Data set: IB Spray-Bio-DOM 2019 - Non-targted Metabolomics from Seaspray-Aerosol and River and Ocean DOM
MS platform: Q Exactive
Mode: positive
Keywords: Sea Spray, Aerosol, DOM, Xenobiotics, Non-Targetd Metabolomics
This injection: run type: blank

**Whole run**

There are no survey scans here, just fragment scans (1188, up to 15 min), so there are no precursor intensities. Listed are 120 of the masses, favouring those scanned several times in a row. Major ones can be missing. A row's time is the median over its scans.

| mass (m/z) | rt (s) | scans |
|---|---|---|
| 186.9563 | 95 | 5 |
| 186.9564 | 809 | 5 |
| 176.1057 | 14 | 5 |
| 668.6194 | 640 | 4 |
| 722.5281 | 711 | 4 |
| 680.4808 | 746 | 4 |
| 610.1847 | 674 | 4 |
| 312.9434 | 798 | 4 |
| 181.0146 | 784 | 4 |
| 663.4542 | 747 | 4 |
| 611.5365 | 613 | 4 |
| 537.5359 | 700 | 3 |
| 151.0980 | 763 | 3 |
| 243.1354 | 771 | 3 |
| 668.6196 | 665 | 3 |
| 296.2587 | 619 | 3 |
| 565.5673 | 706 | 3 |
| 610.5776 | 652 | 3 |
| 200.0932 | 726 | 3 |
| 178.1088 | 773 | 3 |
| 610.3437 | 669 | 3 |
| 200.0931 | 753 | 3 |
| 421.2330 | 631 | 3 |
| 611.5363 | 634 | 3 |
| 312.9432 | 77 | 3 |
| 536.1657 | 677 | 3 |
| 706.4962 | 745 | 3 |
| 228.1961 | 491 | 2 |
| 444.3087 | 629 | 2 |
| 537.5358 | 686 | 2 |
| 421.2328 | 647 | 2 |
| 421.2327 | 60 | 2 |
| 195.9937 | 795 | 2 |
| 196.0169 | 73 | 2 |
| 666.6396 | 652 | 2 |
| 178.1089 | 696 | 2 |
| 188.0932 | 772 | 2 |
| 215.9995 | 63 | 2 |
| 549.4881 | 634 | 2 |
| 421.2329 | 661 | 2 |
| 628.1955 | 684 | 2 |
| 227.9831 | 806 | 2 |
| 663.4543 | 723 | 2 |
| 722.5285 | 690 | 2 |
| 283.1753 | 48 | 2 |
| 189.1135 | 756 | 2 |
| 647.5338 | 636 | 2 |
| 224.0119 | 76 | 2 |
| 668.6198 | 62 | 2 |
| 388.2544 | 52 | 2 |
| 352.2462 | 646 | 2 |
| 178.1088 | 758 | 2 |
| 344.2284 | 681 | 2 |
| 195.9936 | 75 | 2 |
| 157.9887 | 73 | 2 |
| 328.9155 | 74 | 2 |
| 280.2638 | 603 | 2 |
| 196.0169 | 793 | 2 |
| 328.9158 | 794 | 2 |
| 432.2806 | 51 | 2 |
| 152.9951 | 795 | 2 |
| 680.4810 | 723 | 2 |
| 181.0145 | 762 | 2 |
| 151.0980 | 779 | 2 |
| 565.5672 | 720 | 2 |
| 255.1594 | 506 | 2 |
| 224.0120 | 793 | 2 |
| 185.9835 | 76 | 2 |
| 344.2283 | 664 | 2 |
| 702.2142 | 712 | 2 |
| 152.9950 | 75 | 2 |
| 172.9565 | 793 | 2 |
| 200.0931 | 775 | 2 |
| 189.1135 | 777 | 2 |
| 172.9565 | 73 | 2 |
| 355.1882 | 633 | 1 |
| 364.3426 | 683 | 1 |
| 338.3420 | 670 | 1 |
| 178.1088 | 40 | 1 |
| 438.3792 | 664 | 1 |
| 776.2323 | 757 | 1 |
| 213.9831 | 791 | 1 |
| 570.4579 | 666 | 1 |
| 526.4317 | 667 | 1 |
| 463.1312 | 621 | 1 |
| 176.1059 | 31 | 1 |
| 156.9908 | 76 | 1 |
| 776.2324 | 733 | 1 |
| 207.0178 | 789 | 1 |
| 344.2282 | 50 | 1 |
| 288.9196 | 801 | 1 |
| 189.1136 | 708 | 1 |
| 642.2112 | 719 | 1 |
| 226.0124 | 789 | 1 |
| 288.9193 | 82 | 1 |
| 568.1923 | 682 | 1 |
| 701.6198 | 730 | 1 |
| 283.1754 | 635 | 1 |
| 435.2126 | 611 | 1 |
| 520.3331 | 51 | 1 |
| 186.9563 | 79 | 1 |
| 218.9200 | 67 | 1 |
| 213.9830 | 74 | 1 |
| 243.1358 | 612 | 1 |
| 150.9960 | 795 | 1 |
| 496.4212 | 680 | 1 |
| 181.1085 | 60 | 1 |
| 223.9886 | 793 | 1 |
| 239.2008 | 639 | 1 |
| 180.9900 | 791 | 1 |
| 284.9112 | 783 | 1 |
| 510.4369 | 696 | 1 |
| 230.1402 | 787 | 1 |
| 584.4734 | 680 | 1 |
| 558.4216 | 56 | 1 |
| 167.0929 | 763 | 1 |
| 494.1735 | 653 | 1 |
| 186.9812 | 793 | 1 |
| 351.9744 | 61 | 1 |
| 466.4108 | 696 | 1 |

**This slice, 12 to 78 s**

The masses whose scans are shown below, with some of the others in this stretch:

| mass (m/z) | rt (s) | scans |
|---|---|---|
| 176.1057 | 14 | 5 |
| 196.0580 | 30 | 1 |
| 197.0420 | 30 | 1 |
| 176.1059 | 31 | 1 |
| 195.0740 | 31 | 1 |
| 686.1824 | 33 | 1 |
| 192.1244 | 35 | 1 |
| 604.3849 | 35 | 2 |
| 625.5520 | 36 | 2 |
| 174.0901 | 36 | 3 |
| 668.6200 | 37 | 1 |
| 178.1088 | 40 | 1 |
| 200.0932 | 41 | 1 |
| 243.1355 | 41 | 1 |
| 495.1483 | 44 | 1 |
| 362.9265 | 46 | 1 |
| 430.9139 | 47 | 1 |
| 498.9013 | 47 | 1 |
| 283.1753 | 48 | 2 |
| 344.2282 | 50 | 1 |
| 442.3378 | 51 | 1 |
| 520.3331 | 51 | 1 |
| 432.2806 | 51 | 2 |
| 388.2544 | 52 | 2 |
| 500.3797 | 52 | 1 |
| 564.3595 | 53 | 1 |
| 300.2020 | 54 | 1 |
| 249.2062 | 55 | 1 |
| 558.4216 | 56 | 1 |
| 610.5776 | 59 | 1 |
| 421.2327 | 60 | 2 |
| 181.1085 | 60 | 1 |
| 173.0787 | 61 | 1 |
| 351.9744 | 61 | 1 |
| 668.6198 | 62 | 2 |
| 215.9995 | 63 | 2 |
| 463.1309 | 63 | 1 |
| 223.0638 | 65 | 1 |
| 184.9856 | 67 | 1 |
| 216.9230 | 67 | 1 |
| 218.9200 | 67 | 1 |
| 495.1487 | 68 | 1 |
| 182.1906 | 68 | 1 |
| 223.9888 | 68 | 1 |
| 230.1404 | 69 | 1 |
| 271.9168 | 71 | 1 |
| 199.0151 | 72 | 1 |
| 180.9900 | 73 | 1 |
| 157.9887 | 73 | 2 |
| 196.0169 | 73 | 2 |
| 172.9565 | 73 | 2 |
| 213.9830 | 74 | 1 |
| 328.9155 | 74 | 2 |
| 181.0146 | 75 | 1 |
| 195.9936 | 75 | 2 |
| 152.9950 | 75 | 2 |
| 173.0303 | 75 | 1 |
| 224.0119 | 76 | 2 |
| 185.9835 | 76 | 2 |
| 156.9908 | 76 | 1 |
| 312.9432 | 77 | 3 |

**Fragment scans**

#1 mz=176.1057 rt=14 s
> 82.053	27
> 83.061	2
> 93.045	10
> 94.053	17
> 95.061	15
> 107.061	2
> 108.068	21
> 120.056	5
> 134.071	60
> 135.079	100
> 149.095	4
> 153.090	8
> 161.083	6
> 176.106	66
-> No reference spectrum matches. Formula: undetermined. By mass alone: 161.083 C8H9N4+, 134.071 C7H8N3+, 120.056 C6H6N3+.

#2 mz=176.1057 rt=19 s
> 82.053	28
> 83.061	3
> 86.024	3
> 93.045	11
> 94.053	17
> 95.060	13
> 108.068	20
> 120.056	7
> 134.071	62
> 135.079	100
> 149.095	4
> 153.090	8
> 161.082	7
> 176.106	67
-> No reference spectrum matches. Formula: undetermined. By mass alone: 161.082 C8H9N4+, 134.071 C7H8N3+, 120.056 C6H6N3+.

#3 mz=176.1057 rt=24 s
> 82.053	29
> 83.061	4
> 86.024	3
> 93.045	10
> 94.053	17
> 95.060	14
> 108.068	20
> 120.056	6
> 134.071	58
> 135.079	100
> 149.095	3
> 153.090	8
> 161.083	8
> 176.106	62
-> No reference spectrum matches. Formula: undetermined. By mass alone: 161.083 C8H9N4+, 134.071 C7H8N3+, 120.056 C6H6N3+.

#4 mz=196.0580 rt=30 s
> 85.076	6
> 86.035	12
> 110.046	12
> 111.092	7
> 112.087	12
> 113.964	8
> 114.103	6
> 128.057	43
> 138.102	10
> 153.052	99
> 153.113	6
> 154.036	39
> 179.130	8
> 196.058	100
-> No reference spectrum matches. Formula: undetermined. Mass differences fit HNCO to 153.052.

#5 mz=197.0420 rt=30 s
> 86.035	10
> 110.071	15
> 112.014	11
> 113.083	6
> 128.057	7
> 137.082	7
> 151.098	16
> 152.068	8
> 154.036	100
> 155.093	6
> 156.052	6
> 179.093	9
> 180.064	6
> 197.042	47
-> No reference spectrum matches. Formula: undetermined. Mass differences fit HNCO to 154.036. By mass alone: 113.083 C4H9N4+.

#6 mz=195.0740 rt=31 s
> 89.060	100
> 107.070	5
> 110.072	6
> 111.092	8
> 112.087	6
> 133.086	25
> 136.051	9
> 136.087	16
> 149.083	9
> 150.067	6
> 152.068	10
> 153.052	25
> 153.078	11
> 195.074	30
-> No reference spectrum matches. Formula: undetermined. Mass differences fit HNCO to 152.068. By mass alone: 153.078 C6H9N4O+, 149.083 C7H9N4+, 111.092 C6H11N2+, 89.060 C4H9O2+.

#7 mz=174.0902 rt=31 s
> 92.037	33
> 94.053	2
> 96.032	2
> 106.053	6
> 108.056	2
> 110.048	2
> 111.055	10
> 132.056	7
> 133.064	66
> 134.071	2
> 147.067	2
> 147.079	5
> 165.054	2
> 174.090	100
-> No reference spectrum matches. Formula: undetermined. By mass alone: 132.056 C7H6N3+.

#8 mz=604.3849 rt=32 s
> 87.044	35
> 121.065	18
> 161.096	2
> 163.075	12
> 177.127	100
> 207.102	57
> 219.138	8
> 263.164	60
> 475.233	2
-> [M+NH4]+ of C34H50O8, probably Cc1cc(CCC(=O)OCCOCCOCCOC(=O)CCc2cc(C)c(O)c(C(C)(C)C)c2)cc(C(C)(C)C)c1O. Likely class: Benzene and substituted derivatives.
Ranked candidates for C34H50O8 [M+NH4]+: Cc1cc(CCC(=O)OCCOCCOCCOC(=O)CCc2cc(C)c(O)c(C(C)(C)C)c2)cc(C(C)(C)C)c1O 85%; not listed 15%
Annotated peaks: 87.044 C4H7O2+; 121.065 C8H9O+; 163.075 C10H11O2+; 177.127 C12H17O+ from *Cc1cc(C)c(O)c(C(C)(C)C)c1; 207.102 C12H15O3+; 219.138 C14H19O2+ from *C(=O)CCc1cc(C)c(O)c(C(C)(C)C)c1; 263.164 C16H23O3+ from *CCOC(=O)CCc1cc(C)c(O)c(C(C)(C)C)c1

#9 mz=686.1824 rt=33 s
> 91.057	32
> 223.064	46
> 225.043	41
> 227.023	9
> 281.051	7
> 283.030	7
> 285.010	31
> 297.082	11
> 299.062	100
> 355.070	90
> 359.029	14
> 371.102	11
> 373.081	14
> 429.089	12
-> Likely siloxane background ion.

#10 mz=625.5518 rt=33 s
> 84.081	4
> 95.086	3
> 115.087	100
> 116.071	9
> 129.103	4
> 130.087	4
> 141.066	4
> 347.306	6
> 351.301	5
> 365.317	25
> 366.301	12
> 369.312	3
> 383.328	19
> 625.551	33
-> C37H73N2O5+; most likely C37H72N2O5 as [M+H]+. No structure assigned. Likely class: Carboxylic acids and derivatives.
Ranked candidates for C37H72N2O5 [M+H]+: Ornithine-containing lipid, CC(C)CCCCCCCCCCCC(=O)OC(CCCCCCCCCCCC(C)C)CC(=O)NC(CCCN)C(=O)O 14%; CCCCCCCCCCCCCCCC(=O)OC(CCCCCCCC)CCCCCCC(=O)NC(CCCN)C(=O)O 4%; not listed 82%
Annotated peaks: 115.087 C5H11N2O+; 116.071 C5H10NO2+; 130.087 C6H12NO2+; 351.301 C21H39N2O2+; 365.317 C22H41N2O2+; 366.301 C22H40NO3+; 383.328 C22H43N2O3+; 625.551 precursor

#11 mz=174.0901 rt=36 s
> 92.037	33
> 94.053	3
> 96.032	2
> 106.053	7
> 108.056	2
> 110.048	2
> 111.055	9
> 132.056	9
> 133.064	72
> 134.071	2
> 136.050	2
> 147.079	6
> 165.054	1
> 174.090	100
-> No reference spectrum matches. Formula: undetermined. By mass alone: 132.056 C7H6N3+.

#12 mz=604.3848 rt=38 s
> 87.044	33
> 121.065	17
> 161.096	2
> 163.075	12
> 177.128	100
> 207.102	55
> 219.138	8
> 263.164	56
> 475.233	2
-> [M+NH4]+ of C34H50O8, probably Cc1cc(CCC(=O)OCCOCCOCCOC(=O)CCc2cc(C)c(O)c(C(C)(C)C)c2)cc(C(C)(C)C)c1O.
Ranked candidates for C34H50O8 [M+NH4]+: Cc1cc(CCC(=O)OCCOCCOCCOC(=O)CCc2cc(C)c(O)c(C(C)(C)C)c2)cc(C(C)(C)C)c1O 85%; not listed 15%
Annotated peaks: 87.044 C4H7O2+; 121.065 C8H9O+; 163.075 C10H11O2+; 177.128 C12H17O+ from *Cc1cc(C)c(O)c(C(C)(C)C)c1; 207.102 C12H15O3+; 219.138 C14H19O2+ from *C(=O)CCc1cc(C)c(O)c(C(C)(C)C)c1; 263.164 C16H23O3+ from *CCOC(=O)CCc1cc(C)c(O)c(C(C)(C)C)c1

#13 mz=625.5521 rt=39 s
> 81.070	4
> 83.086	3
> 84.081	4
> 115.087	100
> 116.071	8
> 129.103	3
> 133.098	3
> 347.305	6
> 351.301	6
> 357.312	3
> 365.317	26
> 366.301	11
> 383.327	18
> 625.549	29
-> C37H73N2O5+; most likely C37H72N2O5 as [M+H]+. No structure assigned.
Ranked candidates for C37H72N2O5 [M+H]+: Ornithine-containing lipid, CC(C)CCCCCCCCCCCC(=O)OC(CCCCCCCCCCCC(C)C)CC(=O)NC(CCCN)C(=O)O 14%; CCCCCCCCCCCCCCCC(=O)OC(CCCCCCCC)CCCCCCC(=O)NC(CCCN)C(=O)O 4%; not listed 82%
Annotated peaks: 84.081 C5H10N+; 115.087 C5H11N2O+; 116.071 C5H10NO2+; 351.301 C21H39N2O2+; 365.317 C22H41N2O2+; 366.301 C22H40NO3+; 383.327 C22H43N2O3+; 625.549 precursor

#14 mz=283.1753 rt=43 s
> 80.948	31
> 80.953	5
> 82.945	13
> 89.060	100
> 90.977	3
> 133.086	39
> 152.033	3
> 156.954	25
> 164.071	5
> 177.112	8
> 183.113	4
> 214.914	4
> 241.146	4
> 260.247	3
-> Tentatively Hexaethylene glycol, OCCOCCOCCOCCOCCOCCO (C12H26O7, [M+H]+). A better scan would help confirm this.
Ranked candidates for C12H26O7 [M+H]+: Hexaethylene glycol, OCCOCCOCCOCCOCCOCCO 54%; not listed 46%
Annotated peaks: 89.060 C4H9O2+; 133.086 C6H13O3+; 177.112 C8H17O4+

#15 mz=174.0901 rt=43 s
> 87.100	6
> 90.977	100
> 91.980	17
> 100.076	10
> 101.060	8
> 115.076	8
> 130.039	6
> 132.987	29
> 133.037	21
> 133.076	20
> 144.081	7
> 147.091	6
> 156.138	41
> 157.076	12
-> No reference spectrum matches. Formula: undetermined. By mass alone: 144.081 C10H10N+, 133.076 C8H9N2+, 115.076 C6H11O2+, 101.060 C5H9O2+, 100.076 C5H10NO+.

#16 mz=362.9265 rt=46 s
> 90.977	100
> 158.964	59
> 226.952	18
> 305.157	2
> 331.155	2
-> Likely salt cluster ion.

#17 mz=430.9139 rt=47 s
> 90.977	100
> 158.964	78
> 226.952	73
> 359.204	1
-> Likely salt cluster ion.

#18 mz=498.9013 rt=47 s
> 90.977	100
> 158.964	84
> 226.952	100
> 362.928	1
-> Likely salt cluster ion.

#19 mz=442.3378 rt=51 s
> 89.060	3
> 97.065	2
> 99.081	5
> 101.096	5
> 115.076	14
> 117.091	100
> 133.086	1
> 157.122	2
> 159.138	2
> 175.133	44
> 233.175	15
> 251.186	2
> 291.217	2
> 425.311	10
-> [M+NH4]+ of C21H44O8; probably PPG (7), CC(O)COC(C)COC(C)COC(C)COC(C)COC(C)COC(C)CO or a near isomer.
Ranked candidates for C21H44O8 [M+NH4]+: PPG (7), CC(O)COC(C)COC(C)COC(C)COC(C)COC(C)COC(C)CO 38%; CC(O)COCC(C)OCC(C)OCC(C)OCC(C)OCC(C)OCC(C)O 4%; not listed 58%
Annotated peaks: 99.081 C6H11O+; 101.096 C6H13O+; 115.076 C6H11O2+; 117.091 C6H13O2+; 175.133 C9H19O3+; 233.175 C12H25O4+; 425.311 C21H45O8+ (NH3 lost)

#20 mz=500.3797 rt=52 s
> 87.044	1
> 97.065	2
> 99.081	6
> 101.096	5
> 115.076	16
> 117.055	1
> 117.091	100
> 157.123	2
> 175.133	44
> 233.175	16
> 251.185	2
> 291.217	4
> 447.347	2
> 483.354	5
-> [M+NH4]+ of C24H50O9, probably PPG (8), CC(O)COC(C)COC(C)COC(C)COC(C)COC(C)COC(C)COC(C)CO.
Ranked candidates for C24H50O9 [M+NH4]+: PPG (8), CC(O)COC(C)COC(C)COC(C)COC(C)COC(C)COC(C)COC(C)CO 77%; OCCCOCCCOCCCOCCCOCCCOCCCOCCCOCCCO 5%; CC(O)COC(C)COC(C)COC(C)COCC(C)OCC(C)OCC(C)OCC(C)O 4%; not listed 14%
Annotated peaks: 99.081 C6H11O+; 101.096 C6H13O+; 115.076 C6H11O2+; 117.091 C6H13O2+; 175.133 C9H19O3+; 233.175 C12H25O4+; 483.354 C24H51O9+ (NH3 lost)

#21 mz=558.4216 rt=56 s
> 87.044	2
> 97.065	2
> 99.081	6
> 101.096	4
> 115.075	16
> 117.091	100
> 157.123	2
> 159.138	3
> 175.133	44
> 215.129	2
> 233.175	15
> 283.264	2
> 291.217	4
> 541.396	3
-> Tentatively PPG (9), CC(O)COC(C)COC(C)COC(C)COC(C)COC(C)COC(C)COC(C)COC(C)CO (C27H56O10, [M+NH4]+).
Ranked candidates for C27H56O10 [M+NH4]+: PPG (9), CC(O)COC(C)COC(C)COC(C)COC(C)COC(C)COC(C)COC(C)COC(C)CO 67%; not listed 33%
Annotated peaks: 99.081 C6H11O+; 101.096 C6H13O+; 115.075 C6H11O2+; 117.091 C6H13O2+; 175.133 C9H19O3+; 233.175 C12H25O4+

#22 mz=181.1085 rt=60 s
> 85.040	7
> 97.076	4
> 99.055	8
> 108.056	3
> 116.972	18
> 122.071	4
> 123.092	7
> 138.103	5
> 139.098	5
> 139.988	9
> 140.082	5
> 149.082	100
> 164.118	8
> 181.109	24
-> C8H13N4O+; most likely C8H12N4O as [M+H]+. No structure assigned.
Annotated peaks: 85.040 C3H5N2O+ (C5H8N2 lost); 97.076 C5H9N2+ (C3H4N2O lost); 99.055 C4H7N2O+ (C4H6N2 lost); 123.092 C7H11N2+ (CH2N2O lost); 138.103 C7H12N3+ (HNCO lost); 139.098 C6H11N4+ (C2H2O lost); 140.082 C6H10N3O+ (C2H3N lost); 149.082 C7H9N4+ (CH4O lost); 181.109 precursor

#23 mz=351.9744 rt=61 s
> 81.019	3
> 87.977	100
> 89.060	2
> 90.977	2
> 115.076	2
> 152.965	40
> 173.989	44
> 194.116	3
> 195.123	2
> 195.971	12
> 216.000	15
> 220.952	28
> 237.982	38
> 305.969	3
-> Likely inorganic or metal-containing ion.

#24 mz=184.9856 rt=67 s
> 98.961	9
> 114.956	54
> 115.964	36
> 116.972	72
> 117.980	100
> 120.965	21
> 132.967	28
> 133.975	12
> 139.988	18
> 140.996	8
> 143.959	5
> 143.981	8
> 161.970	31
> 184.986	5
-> Likely inorganic or metal-containing ion.

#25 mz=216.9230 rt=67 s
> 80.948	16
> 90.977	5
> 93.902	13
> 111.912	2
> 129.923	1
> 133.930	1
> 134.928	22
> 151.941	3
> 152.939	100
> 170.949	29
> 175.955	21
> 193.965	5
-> Likely inorganic or metal-containing ion.

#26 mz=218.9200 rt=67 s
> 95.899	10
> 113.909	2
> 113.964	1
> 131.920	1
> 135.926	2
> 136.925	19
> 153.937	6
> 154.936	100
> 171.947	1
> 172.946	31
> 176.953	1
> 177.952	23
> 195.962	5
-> Likely inorganic or metal-containing ion.

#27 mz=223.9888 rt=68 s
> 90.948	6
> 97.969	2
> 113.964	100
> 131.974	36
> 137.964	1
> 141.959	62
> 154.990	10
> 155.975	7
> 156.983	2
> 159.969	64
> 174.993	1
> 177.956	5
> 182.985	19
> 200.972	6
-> Likely inorganic or metal-containing ion.

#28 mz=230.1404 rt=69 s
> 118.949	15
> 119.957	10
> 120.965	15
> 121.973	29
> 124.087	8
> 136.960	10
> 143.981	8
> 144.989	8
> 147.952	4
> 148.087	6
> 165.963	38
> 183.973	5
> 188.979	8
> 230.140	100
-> Ion formula probably C12H16N5+. The call may need more than this one scan. Much of the strong signal is not assigned to this ion.

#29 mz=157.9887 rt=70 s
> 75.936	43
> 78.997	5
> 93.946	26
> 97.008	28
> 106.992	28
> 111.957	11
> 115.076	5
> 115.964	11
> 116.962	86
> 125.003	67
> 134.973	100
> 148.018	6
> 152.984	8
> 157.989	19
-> Likely inorganic or metal-containing ion.

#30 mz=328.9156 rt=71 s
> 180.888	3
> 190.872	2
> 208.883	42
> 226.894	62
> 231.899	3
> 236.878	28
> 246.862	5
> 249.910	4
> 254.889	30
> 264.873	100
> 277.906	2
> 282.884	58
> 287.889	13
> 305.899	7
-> Likely inorganic or metal-containing ion.

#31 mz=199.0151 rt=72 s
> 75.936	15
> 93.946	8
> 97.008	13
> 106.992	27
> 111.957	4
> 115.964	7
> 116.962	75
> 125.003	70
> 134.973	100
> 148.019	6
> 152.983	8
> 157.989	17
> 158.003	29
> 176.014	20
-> Likely inorganic or metal-containing ion.

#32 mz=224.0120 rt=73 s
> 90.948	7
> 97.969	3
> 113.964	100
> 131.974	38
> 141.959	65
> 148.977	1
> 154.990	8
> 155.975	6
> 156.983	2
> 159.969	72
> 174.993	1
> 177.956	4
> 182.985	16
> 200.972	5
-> Likely inorganic or metal-containing ion.

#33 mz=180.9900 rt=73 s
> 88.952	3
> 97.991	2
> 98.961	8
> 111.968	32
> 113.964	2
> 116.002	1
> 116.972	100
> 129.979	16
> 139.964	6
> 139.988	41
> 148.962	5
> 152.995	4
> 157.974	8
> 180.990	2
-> Likely inorganic or metal-containing ion.

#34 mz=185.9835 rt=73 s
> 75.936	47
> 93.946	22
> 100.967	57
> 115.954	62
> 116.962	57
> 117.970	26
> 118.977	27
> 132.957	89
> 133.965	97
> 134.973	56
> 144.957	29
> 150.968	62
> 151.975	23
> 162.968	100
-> Likely inorganic or metal-containing ion.

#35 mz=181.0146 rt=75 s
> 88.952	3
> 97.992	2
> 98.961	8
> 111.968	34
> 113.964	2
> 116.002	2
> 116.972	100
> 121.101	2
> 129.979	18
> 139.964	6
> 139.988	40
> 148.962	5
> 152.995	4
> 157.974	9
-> Likely inorganic or metal-containing ion.

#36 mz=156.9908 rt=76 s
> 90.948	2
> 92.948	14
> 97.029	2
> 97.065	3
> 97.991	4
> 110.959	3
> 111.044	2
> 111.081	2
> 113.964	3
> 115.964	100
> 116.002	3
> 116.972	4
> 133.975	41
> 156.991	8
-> Likely inorganic or metal-containing ion.

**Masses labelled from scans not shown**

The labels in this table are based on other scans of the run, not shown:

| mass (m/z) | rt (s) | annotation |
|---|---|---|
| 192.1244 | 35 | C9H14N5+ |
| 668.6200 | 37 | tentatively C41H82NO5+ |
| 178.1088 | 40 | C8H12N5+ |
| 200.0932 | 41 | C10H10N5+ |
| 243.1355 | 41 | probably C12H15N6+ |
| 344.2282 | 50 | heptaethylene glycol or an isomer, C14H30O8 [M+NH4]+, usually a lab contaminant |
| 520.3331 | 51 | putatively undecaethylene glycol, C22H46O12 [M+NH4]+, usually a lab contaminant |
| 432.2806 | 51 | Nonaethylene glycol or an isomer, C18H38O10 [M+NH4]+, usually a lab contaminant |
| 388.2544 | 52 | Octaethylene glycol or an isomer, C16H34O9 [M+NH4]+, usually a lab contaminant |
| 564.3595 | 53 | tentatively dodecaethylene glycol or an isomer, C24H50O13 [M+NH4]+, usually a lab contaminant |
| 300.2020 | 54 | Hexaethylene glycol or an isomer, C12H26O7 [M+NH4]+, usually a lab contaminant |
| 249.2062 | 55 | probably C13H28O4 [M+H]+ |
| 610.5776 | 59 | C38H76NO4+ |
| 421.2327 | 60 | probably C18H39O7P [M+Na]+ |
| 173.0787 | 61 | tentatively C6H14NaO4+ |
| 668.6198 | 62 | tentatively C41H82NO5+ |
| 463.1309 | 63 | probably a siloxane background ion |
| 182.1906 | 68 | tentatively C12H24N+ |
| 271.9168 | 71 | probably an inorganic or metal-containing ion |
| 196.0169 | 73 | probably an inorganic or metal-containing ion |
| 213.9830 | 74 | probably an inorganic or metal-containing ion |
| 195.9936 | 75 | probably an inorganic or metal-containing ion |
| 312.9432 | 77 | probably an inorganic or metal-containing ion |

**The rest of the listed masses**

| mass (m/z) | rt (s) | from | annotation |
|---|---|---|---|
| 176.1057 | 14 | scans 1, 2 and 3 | not assigned |
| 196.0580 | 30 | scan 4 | not assigned |
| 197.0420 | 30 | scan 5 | not assigned |
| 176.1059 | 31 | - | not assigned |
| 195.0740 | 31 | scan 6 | not assigned |
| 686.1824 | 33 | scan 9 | probably a siloxane background ion |
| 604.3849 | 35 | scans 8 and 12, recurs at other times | likely Cc1cc(CCC(=O)OCCOCCOCCOC(=O)CCc2cc(C)c(O)c(C(C)(C)C)c2)cc(C(C)(C)C)c1O, C34H50O8 [M+NH4]+, usually a lab contaminant (perhaps background, or a peak's tail) |
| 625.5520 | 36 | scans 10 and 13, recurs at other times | probably C37H72N2O5 [M+H]+ (perhaps background, or a peak's tail) |
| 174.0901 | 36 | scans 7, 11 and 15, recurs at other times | not assigned (perhaps background, or a peak's tail) |
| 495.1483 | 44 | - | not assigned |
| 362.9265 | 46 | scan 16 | probably a salt cluster ion |
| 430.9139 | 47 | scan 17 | probably a salt cluster ion |
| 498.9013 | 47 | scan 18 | probably a salt cluster ion |
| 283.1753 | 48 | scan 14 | tentatively Hexaethylene glycol, C12H26O7 [M+H]+, usually a lab contaminant |
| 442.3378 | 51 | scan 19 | likely PPG (7) or an isomer, C21H44O8 [M+NH4]+, usually a lab contaminant |
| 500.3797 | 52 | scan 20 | likely PPG (8), C24H50O9 [M+NH4]+, usually a lab contaminant |
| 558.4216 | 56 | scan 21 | tentatively PPG (9), C27H56O10 [M+NH4]+, usually a lab contaminant |
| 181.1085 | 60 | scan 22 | probably C8H12N4O [M+H]+ |
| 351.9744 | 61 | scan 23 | probably an inorganic or metal-containing ion |
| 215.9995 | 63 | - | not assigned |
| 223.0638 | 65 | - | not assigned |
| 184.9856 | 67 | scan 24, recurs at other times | probably an inorganic or metal-containing ion (perhaps background, or a peak's tail) |
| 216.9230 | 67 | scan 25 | probably an inorganic or metal-containing ion |
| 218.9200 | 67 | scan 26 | probably an inorganic or metal-containing ion |
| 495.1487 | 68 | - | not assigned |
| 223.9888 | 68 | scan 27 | probably an inorganic or metal-containing ion |
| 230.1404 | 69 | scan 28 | tentatively C12H16N5+ (the spectrum may be mixed) |
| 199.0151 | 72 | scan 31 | probably an inorganic or metal-containing ion |
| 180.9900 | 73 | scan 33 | probably an inorganic or metal-containing ion |
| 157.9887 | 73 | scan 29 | probably an inorganic or metal-containing ion |
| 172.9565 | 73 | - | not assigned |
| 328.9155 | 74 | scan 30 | probably an inorganic or metal-containing ion |
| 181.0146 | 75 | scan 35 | probably an inorganic or metal-containing ion |
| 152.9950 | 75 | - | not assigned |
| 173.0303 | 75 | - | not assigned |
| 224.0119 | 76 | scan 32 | probably an inorganic or metal-containing ion |
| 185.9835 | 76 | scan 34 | probably an inorganic or metal-containing ion |
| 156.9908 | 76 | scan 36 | probably an inorganic or metal-containing ion |